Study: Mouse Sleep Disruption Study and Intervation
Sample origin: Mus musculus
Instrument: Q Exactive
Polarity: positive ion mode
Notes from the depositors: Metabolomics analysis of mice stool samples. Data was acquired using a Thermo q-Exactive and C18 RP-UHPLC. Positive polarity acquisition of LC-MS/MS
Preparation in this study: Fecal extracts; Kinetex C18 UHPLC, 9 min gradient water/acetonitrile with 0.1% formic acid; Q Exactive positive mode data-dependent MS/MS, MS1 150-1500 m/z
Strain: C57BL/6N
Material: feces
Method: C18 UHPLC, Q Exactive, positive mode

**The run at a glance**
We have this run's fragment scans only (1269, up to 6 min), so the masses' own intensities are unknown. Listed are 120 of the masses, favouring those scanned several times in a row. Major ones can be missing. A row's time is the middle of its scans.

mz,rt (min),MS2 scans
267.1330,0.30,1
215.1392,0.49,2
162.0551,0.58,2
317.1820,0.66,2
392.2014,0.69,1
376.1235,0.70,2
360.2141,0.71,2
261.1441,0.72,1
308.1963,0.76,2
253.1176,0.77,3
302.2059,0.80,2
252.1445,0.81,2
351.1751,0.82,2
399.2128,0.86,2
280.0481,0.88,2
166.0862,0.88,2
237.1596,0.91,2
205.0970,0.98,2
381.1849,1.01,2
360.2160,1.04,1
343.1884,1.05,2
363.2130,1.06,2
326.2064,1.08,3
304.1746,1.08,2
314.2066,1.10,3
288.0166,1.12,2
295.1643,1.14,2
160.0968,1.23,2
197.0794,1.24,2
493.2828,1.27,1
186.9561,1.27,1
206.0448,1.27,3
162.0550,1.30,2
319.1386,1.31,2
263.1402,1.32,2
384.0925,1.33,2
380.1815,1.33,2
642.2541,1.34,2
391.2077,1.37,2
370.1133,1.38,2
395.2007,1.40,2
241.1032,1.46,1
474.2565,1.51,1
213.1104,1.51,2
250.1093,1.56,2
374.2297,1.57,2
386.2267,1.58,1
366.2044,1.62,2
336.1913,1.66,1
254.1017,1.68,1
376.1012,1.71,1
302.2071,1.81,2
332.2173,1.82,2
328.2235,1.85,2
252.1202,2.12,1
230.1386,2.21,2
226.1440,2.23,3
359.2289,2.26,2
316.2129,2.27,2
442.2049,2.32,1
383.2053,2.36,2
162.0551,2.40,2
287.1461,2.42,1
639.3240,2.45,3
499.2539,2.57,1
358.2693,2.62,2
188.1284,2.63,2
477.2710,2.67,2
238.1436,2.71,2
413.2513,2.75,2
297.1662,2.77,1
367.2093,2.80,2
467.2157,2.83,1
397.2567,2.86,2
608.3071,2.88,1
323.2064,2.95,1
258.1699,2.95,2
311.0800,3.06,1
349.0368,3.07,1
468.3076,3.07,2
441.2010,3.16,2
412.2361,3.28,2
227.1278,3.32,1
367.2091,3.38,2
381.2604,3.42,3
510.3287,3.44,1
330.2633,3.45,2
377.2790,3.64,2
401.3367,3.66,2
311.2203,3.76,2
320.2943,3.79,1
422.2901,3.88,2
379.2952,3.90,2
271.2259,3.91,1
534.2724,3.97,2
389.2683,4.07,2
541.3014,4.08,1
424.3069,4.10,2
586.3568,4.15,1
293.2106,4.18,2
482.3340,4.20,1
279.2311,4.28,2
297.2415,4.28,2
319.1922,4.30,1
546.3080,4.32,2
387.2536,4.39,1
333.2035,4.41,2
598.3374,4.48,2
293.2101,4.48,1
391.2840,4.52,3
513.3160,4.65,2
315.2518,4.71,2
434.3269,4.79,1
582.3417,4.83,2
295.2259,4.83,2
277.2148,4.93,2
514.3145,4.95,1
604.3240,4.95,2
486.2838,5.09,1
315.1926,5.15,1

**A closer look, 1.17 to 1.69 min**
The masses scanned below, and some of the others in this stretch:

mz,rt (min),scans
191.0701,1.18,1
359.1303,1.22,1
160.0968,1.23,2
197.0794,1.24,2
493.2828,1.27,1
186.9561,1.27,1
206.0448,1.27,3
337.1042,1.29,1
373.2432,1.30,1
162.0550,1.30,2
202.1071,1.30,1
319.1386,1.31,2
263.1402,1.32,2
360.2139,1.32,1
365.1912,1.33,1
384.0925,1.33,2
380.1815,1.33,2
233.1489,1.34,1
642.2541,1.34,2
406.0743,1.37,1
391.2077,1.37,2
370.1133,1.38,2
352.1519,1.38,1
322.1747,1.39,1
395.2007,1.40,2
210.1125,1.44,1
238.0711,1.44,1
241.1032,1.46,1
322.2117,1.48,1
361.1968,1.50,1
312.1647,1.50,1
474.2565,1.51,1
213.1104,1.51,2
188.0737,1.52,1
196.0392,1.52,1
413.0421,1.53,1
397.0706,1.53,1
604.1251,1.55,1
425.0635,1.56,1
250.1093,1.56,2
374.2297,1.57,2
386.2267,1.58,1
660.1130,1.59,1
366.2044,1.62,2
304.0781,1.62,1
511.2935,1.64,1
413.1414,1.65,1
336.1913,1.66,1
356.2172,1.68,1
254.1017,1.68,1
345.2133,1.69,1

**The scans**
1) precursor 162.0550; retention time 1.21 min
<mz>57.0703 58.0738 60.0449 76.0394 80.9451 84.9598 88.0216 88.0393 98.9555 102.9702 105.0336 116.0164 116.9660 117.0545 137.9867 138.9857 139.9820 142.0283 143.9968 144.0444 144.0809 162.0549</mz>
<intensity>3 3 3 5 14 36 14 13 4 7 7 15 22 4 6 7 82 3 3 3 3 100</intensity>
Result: Likely magnesium adduct ion: MgC3H12N3OS+. Confidence 0.56.

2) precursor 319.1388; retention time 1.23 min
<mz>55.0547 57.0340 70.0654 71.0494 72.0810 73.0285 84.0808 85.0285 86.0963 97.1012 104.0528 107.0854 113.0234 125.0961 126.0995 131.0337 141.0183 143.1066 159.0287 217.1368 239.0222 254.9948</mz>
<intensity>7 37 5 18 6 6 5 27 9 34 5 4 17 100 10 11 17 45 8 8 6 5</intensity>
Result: Ion formula C14H23O8+; adduct and structure open. Confidence 1.00.
Peak formulas, by exact mass: 159.0287 = C6H7O5+; 143.1066 = C8H15O2+; 141.0183 = C6H5O4+; 131.0337 = C5H7O4+; 125.0961 = C8H13O+; 113.0234 = C5H5O3+; 107.0854 = C8H11+; 97.1012 = C7H13+; 85.0285 = C4H5O2+; 73.0285 = C3H5O2+; 71.0494 = C4H7O+; 57.0340 = C3H5O+; 55.0547 = C4H7+

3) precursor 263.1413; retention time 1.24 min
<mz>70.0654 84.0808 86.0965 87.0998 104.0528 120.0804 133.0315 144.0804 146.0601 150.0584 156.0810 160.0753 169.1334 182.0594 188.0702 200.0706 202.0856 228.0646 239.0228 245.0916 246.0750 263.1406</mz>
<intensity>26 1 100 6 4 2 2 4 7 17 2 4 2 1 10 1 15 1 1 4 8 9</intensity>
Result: [M+H]+ of C11H22N2O3S; probably Leu-met, CSCCC(NC(=O)C(N)CC(C)C)C(=O)O or a near isomer. Confidence 0.74. Likely class: Carboxylic acids and derivatives.
Peak formulas, by exact mass: 263.1406 = C11H23N2O3S+ precursor; 150.0584 = C5H12NO2S+; 86.0965 = C5H12N+; 70.0654 = C4H8N+
Chance of each structure for C11H22N2O3S [M+H]+: Leu-met, CSCCC(NC(=O)C(N)CC(C)C)C(=O)O (0.28); H-Ile-Met-OH, CCC(C)C(N)C(=O)NC(CCSC)C(=O)O (0.06); not listed (0.66)

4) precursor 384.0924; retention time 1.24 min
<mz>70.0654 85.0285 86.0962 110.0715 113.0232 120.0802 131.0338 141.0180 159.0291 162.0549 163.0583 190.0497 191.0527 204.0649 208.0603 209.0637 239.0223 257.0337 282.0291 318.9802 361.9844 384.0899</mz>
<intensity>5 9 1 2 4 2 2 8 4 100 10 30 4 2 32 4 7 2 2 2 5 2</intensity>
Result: C16H18NO10+; most likely C16H17NO10 as [M+H]+. No structure assigned. Confidence 0.97.
Peak formulas, by exact mass: 384.0899 = C16H18NO10+ precursor; 208.0603 = C10H10NO4+; 190.0497 = C10H8NO3+; 162.0549 = C9H8NO2+; 141.0180 = C6H5O4+; 113.0232 = C5H5O3+; 85.0285 = C4H5O2+; 70.0654 = C4H8N+

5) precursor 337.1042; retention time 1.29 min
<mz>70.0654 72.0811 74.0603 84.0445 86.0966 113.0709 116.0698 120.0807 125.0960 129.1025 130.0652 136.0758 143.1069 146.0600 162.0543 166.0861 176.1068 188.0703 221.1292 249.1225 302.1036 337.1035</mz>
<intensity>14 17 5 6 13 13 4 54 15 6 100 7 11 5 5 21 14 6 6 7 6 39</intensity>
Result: Low-mass fragments fit 130.0652 C9H8N+, 120.0807 C8H10N+, 113.0709 C5H9N2O+, 86.0966 C5H12N+, 84.0445 C4H6NO+, 74.0603 C3H8NO+, 72.0811 C4H10N+, 70.0654 C4H8N+. Candidate ion formulas, none certain: C16H21N2O2S2+ 0.12.

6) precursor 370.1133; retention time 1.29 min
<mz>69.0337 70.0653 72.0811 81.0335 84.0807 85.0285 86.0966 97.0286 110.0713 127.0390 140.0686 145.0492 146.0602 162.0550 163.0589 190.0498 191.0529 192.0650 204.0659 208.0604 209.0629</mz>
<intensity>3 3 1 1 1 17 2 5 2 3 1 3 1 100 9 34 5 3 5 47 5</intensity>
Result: C16H20NO9+; most likely C16H19NO9 as [M+H]+. No structure assigned. Confidence 1.00. Likely class: Indoles and derivatives.
Peak formulas, by exact mass: 208.0604 = C10H10NO4+; 204.0659 = C11H10NO3+; 190.0498 = C10H8NO3+; 162.0550 = C9H8NO2+; 97.0286 = C5H5O2+; 85.0285 = C4H5O2+
Chance of each structure for C16H19NO9 [M+H]+: 7-hydroxy-2-oxindole-3-acetic acid beta-glucoside, O=C(O)CC1C(=O)Nc2c(OC3OC(CO)C(O)C(O)C3O)cccc21 (0.15); not listed (0.85)

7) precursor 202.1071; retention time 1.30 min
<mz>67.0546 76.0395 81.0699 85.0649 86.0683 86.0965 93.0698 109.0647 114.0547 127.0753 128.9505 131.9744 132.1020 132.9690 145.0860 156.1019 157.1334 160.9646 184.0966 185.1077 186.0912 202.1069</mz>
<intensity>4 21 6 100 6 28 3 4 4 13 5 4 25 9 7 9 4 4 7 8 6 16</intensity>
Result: C9H16NO4+; most likely C9H15NO4 as [M+H]+. No structure assigned. Confidence 0.90. Likely class: Carboxylic acids and derivatives.
Peak formulas, by exact mass: 202.1069 = C9H16NO4+ precursor; 184.0966 = C9H14NO3+ (H2O lost); 156.1019 = C8H14NO2+ (CH2O2 lost); 145.0860 = C7H13O3+ (C2H3NO lost); 132.1020 = C6H14NO2+ (C3H2O2 lost); 127.0753 = C7H11O2+ (C2H5NO2 lost); 109.0647 = C7H9O+ (C2H7NO3 lost); 86.0965 = C5H12N+; 85.0649 = C5H9O+; 81.0699 = C6H9+; 76.0395 = C2H6NO2+; 67.0546 = C5H7+
Chance of each structure for C9H15NO4 [M+H]+: 2-[[2-(oxan-2-yl)acetyl]amino]acetic acid, O=C(O)CNC(=O)CC1CCCCO1 (0.11); CCCCC(O)=CC(=O)NCC(=O)O (in silico) (0.03); not listed (0.86)

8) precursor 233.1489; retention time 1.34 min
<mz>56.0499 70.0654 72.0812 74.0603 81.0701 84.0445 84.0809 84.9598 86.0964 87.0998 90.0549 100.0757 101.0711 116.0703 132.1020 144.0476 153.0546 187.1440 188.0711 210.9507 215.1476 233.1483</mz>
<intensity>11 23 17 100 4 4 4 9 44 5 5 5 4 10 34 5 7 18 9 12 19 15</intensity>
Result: Ion formula C10H21N2O4+; adduct and structure open. Confidence 1.00.
Peak formulas, by exact mass: 233.1483 = C10H21N2O4+ precursor; 187.1440 = C9H19N2O2+ (CH2O2 lost); 132.1020 = C6H14NO2+; 116.0703 = C5H10NO2+; 101.0711 = C4H9N2O+; 100.0757 = C5H10NO+; 90.0549 = C3H8NO2+; 86.0964 = C5H12N+; 81.0701 = C6H9+; 74.0603 = C3H8NO+; 72.0812 = C4H10N+; 70.0654 = C4H8N+; 56.0499 = C3H6N+

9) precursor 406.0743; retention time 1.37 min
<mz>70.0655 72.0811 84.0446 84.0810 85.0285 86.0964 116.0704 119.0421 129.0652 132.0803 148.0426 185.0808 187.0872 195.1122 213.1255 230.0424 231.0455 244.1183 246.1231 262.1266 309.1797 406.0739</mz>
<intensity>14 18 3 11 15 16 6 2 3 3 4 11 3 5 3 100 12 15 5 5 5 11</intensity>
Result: Comes out with scan 4, and the two masses fit one molecule, C16H17NO10, as [M+H]+ there and [M+Na]+ here. That would make the ion C16H17NNaO10+.
Peak formulas, by exact mass: 406.0739 = C16H17NNaO10+ precursor; 230.0424 = C10H9NNaO4+; 185.0808 = C9H13O4+; 116.0704 = C5H10NO2+; 86.0964 = C5H12N+; 85.0285 = C4H5O2+; 84.0810 = C5H10N+; 72.0811 = C4H10N+; 70.0655 = C4H8N+

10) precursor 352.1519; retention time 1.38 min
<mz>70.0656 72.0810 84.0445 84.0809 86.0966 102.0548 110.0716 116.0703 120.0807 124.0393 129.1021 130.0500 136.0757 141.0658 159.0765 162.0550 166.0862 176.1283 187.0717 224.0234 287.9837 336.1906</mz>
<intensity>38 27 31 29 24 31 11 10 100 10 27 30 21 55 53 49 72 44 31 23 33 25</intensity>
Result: C16H22N3O6+; most likely C16H21N3O6 as [M+H]+. No structure assigned. Confidence 0.95.
Peak formulas, by exact mass: 187.0717 = C7H11N2O4+; 176.1283 = C8H18NO3+; 166.0862 = C9H12NO2+; 162.0550 = C9H8NO2+; 159.0765 = C6H11N2O3+; 141.0658 = C6H9N2O2+; 136.0757 = C8H10NO+; 130.0500 = C5H8NO3+; 129.1021 = C6H13N2O+; 124.0393 = C6H6NO2+; 120.0807 = C8H10N+; 116.0703 = C5H10NO2+; 110.0716 = C5H8N3+; 102.0548 = C4H8NO2+; 86.0966 = C5H12N+; 84.0809 = C5H10N+; 84.0445 = C4H6NO+; 72.0810 = C4H10N+; 70.0656 = C4H8N+

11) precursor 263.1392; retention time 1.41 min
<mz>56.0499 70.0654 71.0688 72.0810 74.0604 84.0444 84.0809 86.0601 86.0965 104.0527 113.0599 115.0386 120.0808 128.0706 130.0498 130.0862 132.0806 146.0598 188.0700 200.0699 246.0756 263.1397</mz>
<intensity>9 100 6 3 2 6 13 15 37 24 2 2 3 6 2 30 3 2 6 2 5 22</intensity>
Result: [M+H]+ of C14H18N2O3: Prolylyphenylalanine, O=C(O)C(Cc1ccccc1)NC(=O)C1CCCN1, or an isomer much like it. Confidence 0.93.
Peak formulas, by exact mass: 263.1397 = C14H19N2O3+ precursor; 188.0700 = C11H10NO2+ (C3H9NO lost); 130.0862 = C6H12NO2+; 128.0706 = C6H10NO2+; 86.0965 = C5H12N+; 86.0601 = C4H8NO+; 84.0809 = C5H10N+; 84.0444 = C4H6NO+; 70.0654 = C4H8N+; 56.0499 = C3H6N+

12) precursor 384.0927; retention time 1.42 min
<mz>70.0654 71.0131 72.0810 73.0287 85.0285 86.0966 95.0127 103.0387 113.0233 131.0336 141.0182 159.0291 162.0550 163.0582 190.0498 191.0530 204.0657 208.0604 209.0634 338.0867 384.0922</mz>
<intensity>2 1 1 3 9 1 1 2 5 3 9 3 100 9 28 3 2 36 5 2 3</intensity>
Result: C16H18NO10+; most likely C16H17NO10 as [M+H]+. No structure assigned. Confidence 0.98.
Peak formulas, by exact mass: 384.0922 = C16H18NO10+ precursor; 208.0604 = C10H10NO4+; 190.0498 = C10H8NO3+; 162.0550 = C9H8NO2+; 141.0182 = C6H5O4+; 113.0233 = C5H5O3+; 85.0285 = C4H5O2+

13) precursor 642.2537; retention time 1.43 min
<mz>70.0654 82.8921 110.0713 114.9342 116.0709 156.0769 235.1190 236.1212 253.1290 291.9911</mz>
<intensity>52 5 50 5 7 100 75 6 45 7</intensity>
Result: Ion formula C29H36N7O10+; adduct and structure open. Confidence 0.98.
Peak formulas, by exact mass: 156.0769 = C6H10N3O2+; 116.0709 = C5H10NO2+; 110.0713 = C5H8N3+; 70.0654 = C4H8N+

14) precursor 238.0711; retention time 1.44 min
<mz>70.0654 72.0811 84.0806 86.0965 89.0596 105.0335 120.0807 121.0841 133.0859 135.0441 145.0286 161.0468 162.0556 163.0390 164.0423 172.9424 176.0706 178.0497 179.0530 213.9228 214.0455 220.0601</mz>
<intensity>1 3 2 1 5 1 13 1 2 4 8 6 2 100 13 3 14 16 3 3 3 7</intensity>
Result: C11H12NO5+; most likely C11H11NO5 as [M+H]+. No structure assigned. Confidence 0.96.
Peak formulas, by exact mass: 220.0601 = C11H10NO4+ (H2O lost); 178.0497 = C9H8NO3+ (C2H4O2 lost); 176.0706 = C10H10NO2+ (CH2O3 lost); 163.0390 = C9H7O3+ (C2H5NO2 lost); 145.0286 = C9H5O2+ (C2H7NO3 lost); 135.0441 = C8H7O2+; 120.0807 = C8H10N+
Chance of each structure for C11H11NO5 [M+H]+: O=C(O)CNC(=O)C=Cc1ccc(O)c(O)c1 (0.28); not listed (0.72)

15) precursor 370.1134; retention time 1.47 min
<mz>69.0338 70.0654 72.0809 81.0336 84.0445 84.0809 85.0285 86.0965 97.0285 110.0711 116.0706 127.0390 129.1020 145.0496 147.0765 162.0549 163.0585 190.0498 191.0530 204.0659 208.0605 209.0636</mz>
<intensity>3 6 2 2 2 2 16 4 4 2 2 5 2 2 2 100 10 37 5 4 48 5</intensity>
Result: C16H20NO9+; most likely C16H19NO9 as [M+H]+. No structure assigned. Confidence 0.99.
Peak formulas, by exact mass: 208.0605 = C10H10NO4+; 204.0659 = C11H10NO3+; 190.0498 = C10H8NO3+; 162.0549 = C9H8NO2+; 127.0390 = C6H7O3+; 97.0285 = C5H5O2+; 85.0285 = C4H5O2+; 70.0654 = C4H8N+
Chance of each structure for C16H19NO9 [M+H]+: 7-hydroxy-2-oxindole-3-acetic acid beta-glucoside, O=C(O)CC1C(=O)Nc2c(OC3OC(CO)C(O)C(O)C3O)cccc21 (0.15); not listed (0.85)

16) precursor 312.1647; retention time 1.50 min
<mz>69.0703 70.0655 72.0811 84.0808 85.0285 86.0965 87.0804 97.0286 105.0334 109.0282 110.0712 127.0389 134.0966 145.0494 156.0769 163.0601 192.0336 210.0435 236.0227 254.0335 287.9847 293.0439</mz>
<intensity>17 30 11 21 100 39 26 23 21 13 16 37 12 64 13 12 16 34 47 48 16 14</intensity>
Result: Ion formula C12H26NO8+; adduct and structure open. Confidence 0.99.
Peak formulas, by exact mass: 163.0601 = C6H11O5+; 145.0494 = C6H9O4+; 127.0389 = C6H7O3+; 109.0282 = C6H5O2+; 105.0334 = C7H5O+; 97.0286 = C5H5O2+; 87.0804 = C5H11O+; 85.0285 = C4H5O2+; 69.0703 = C5H9+

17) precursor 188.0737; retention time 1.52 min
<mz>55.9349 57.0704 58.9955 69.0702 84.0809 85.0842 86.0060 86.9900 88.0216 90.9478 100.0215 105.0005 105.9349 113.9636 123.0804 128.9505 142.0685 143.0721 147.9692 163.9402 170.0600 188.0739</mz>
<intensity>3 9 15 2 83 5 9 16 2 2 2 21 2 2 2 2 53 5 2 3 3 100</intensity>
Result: Ion formula C8H14NO2S+; adduct and structure open. Confidence 0.98.
Peak formulas, by exact mass: 188.0739 = C8H14NO2S+ precursor; 142.0685 = C7H12NS+ (CH2O2 lost); 105.0005 = C3H5O2S+ (C5H9N lost); 86.9900 = C3H3OS+; 86.0060 = C3H4NS+; 84.0809 = C5H10N+; 58.9955 = C2H3S+; 57.0704 = C4H9+

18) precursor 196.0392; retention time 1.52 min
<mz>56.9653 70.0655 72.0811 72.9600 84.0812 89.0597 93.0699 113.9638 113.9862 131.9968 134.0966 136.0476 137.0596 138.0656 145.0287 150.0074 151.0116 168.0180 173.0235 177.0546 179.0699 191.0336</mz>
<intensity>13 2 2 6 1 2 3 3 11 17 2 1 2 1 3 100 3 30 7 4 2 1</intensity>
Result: Likely calcium adduct ion: CaC6H10N3O2+. Confidence 0.55.

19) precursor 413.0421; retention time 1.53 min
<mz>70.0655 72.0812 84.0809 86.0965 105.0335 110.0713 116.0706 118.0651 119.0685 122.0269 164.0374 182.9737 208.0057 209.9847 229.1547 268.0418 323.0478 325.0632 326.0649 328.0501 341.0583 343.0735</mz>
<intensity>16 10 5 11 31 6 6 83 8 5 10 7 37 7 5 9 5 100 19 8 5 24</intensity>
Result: Likely iron adduct ion: FeC18H17N2O6+. Confidence 0.65.

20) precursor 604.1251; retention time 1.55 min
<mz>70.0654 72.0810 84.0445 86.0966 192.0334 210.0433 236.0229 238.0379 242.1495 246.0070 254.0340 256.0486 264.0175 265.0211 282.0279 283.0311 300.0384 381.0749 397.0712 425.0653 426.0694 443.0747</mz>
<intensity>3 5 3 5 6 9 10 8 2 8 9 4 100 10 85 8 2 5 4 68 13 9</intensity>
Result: Low-mass fragments fit 86.0966 C5H12N+, 72.0810 C4H10N+.

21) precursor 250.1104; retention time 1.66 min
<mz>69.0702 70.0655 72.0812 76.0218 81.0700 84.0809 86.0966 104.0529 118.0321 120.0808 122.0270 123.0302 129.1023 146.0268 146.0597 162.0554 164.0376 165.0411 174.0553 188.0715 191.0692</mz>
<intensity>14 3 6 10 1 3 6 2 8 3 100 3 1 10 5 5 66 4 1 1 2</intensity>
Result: C10H20NO4S+; most likely C10H19NO4S as [M+H]+. No structure assigned. Confidence 0.96.
Peak formulas, by exact mass: 164.0376 = C5H10NO3S+ (C5H10O lost); 146.0597 = C9H8NO+; 146.0268 = C5H8NO2S+; 122.0270 = C3H8NO2S+; 118.0321 = C4H8NOS+; 86.0966 = C5H12N+; 76.0218 = C2H6NS+; 72.0812 = C4H10N+; 69.0702 = C5H9+
Chance of each structure for C10H19NO4S [M+H]+: N-acetylfelinine*, CC(=O)NC(CSC(C)(C)CCO)C(=O)O (0.17); CC(=O)NC(CSCCC(C)(C)O)C(=O)O (0.04); not listed (0.79)

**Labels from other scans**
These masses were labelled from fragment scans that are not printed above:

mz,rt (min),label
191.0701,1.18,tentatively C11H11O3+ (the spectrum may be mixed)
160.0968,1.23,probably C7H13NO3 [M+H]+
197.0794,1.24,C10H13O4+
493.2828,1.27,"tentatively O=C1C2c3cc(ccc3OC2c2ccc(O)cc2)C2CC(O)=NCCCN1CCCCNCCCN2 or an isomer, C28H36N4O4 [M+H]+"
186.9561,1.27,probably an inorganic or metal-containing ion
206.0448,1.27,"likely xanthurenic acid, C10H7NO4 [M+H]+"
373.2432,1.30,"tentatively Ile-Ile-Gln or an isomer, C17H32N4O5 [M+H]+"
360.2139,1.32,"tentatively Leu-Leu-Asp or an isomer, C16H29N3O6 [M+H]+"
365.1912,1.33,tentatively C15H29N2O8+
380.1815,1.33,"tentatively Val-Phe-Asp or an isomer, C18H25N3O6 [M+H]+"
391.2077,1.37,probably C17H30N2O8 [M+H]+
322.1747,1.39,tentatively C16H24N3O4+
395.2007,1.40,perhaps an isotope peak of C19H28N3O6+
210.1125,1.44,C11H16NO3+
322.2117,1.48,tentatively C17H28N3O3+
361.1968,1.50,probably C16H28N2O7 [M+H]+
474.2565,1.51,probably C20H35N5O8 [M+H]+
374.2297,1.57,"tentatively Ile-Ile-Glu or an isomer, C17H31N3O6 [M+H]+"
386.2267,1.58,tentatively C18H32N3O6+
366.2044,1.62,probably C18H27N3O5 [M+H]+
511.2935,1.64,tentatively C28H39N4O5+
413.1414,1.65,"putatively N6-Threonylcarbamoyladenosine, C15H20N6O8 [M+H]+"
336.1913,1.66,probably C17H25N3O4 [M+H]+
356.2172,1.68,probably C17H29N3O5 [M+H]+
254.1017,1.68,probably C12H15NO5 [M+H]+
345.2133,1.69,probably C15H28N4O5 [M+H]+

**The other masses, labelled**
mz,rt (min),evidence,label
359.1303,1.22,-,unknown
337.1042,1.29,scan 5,unknown
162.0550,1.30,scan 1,probably a magnesium adduct ion
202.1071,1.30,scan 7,probably C9H15NO4 [M+H]+
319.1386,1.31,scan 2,C14H23O8+
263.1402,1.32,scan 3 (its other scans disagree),"likely Leu-met or an isomer, C11H22N2O3S [M+H]+"
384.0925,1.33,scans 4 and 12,probably C16H17NO10 [M+H]+
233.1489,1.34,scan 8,C10H21N2O4+
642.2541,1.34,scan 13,C29H36N7O10+
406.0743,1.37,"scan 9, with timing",probably [M+Na]+ of the molecule that gives 384.0925 (C16H17NO10)
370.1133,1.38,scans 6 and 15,probably C16H19NO9 [M+H]+
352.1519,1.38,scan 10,probably C16H21N3O6 [M+H]+
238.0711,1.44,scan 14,probably C11H11NO5 [M+H]+
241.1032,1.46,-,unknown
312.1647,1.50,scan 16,C12H26NO8+
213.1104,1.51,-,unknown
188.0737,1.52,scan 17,C8H14NO2S+
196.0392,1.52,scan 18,probably a calcium adduct ion
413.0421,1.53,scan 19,probably an iron adduct ion
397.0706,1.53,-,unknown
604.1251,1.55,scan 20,unknown
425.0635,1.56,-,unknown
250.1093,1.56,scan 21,probably C10H19NO4S [M+H]+
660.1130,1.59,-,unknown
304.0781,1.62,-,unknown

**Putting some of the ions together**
- At 1.33 min, 2 masses probably come from one molecule, C16H17NO10: 384.0925 [M+H]+ and 406.0743 [M+Na]+.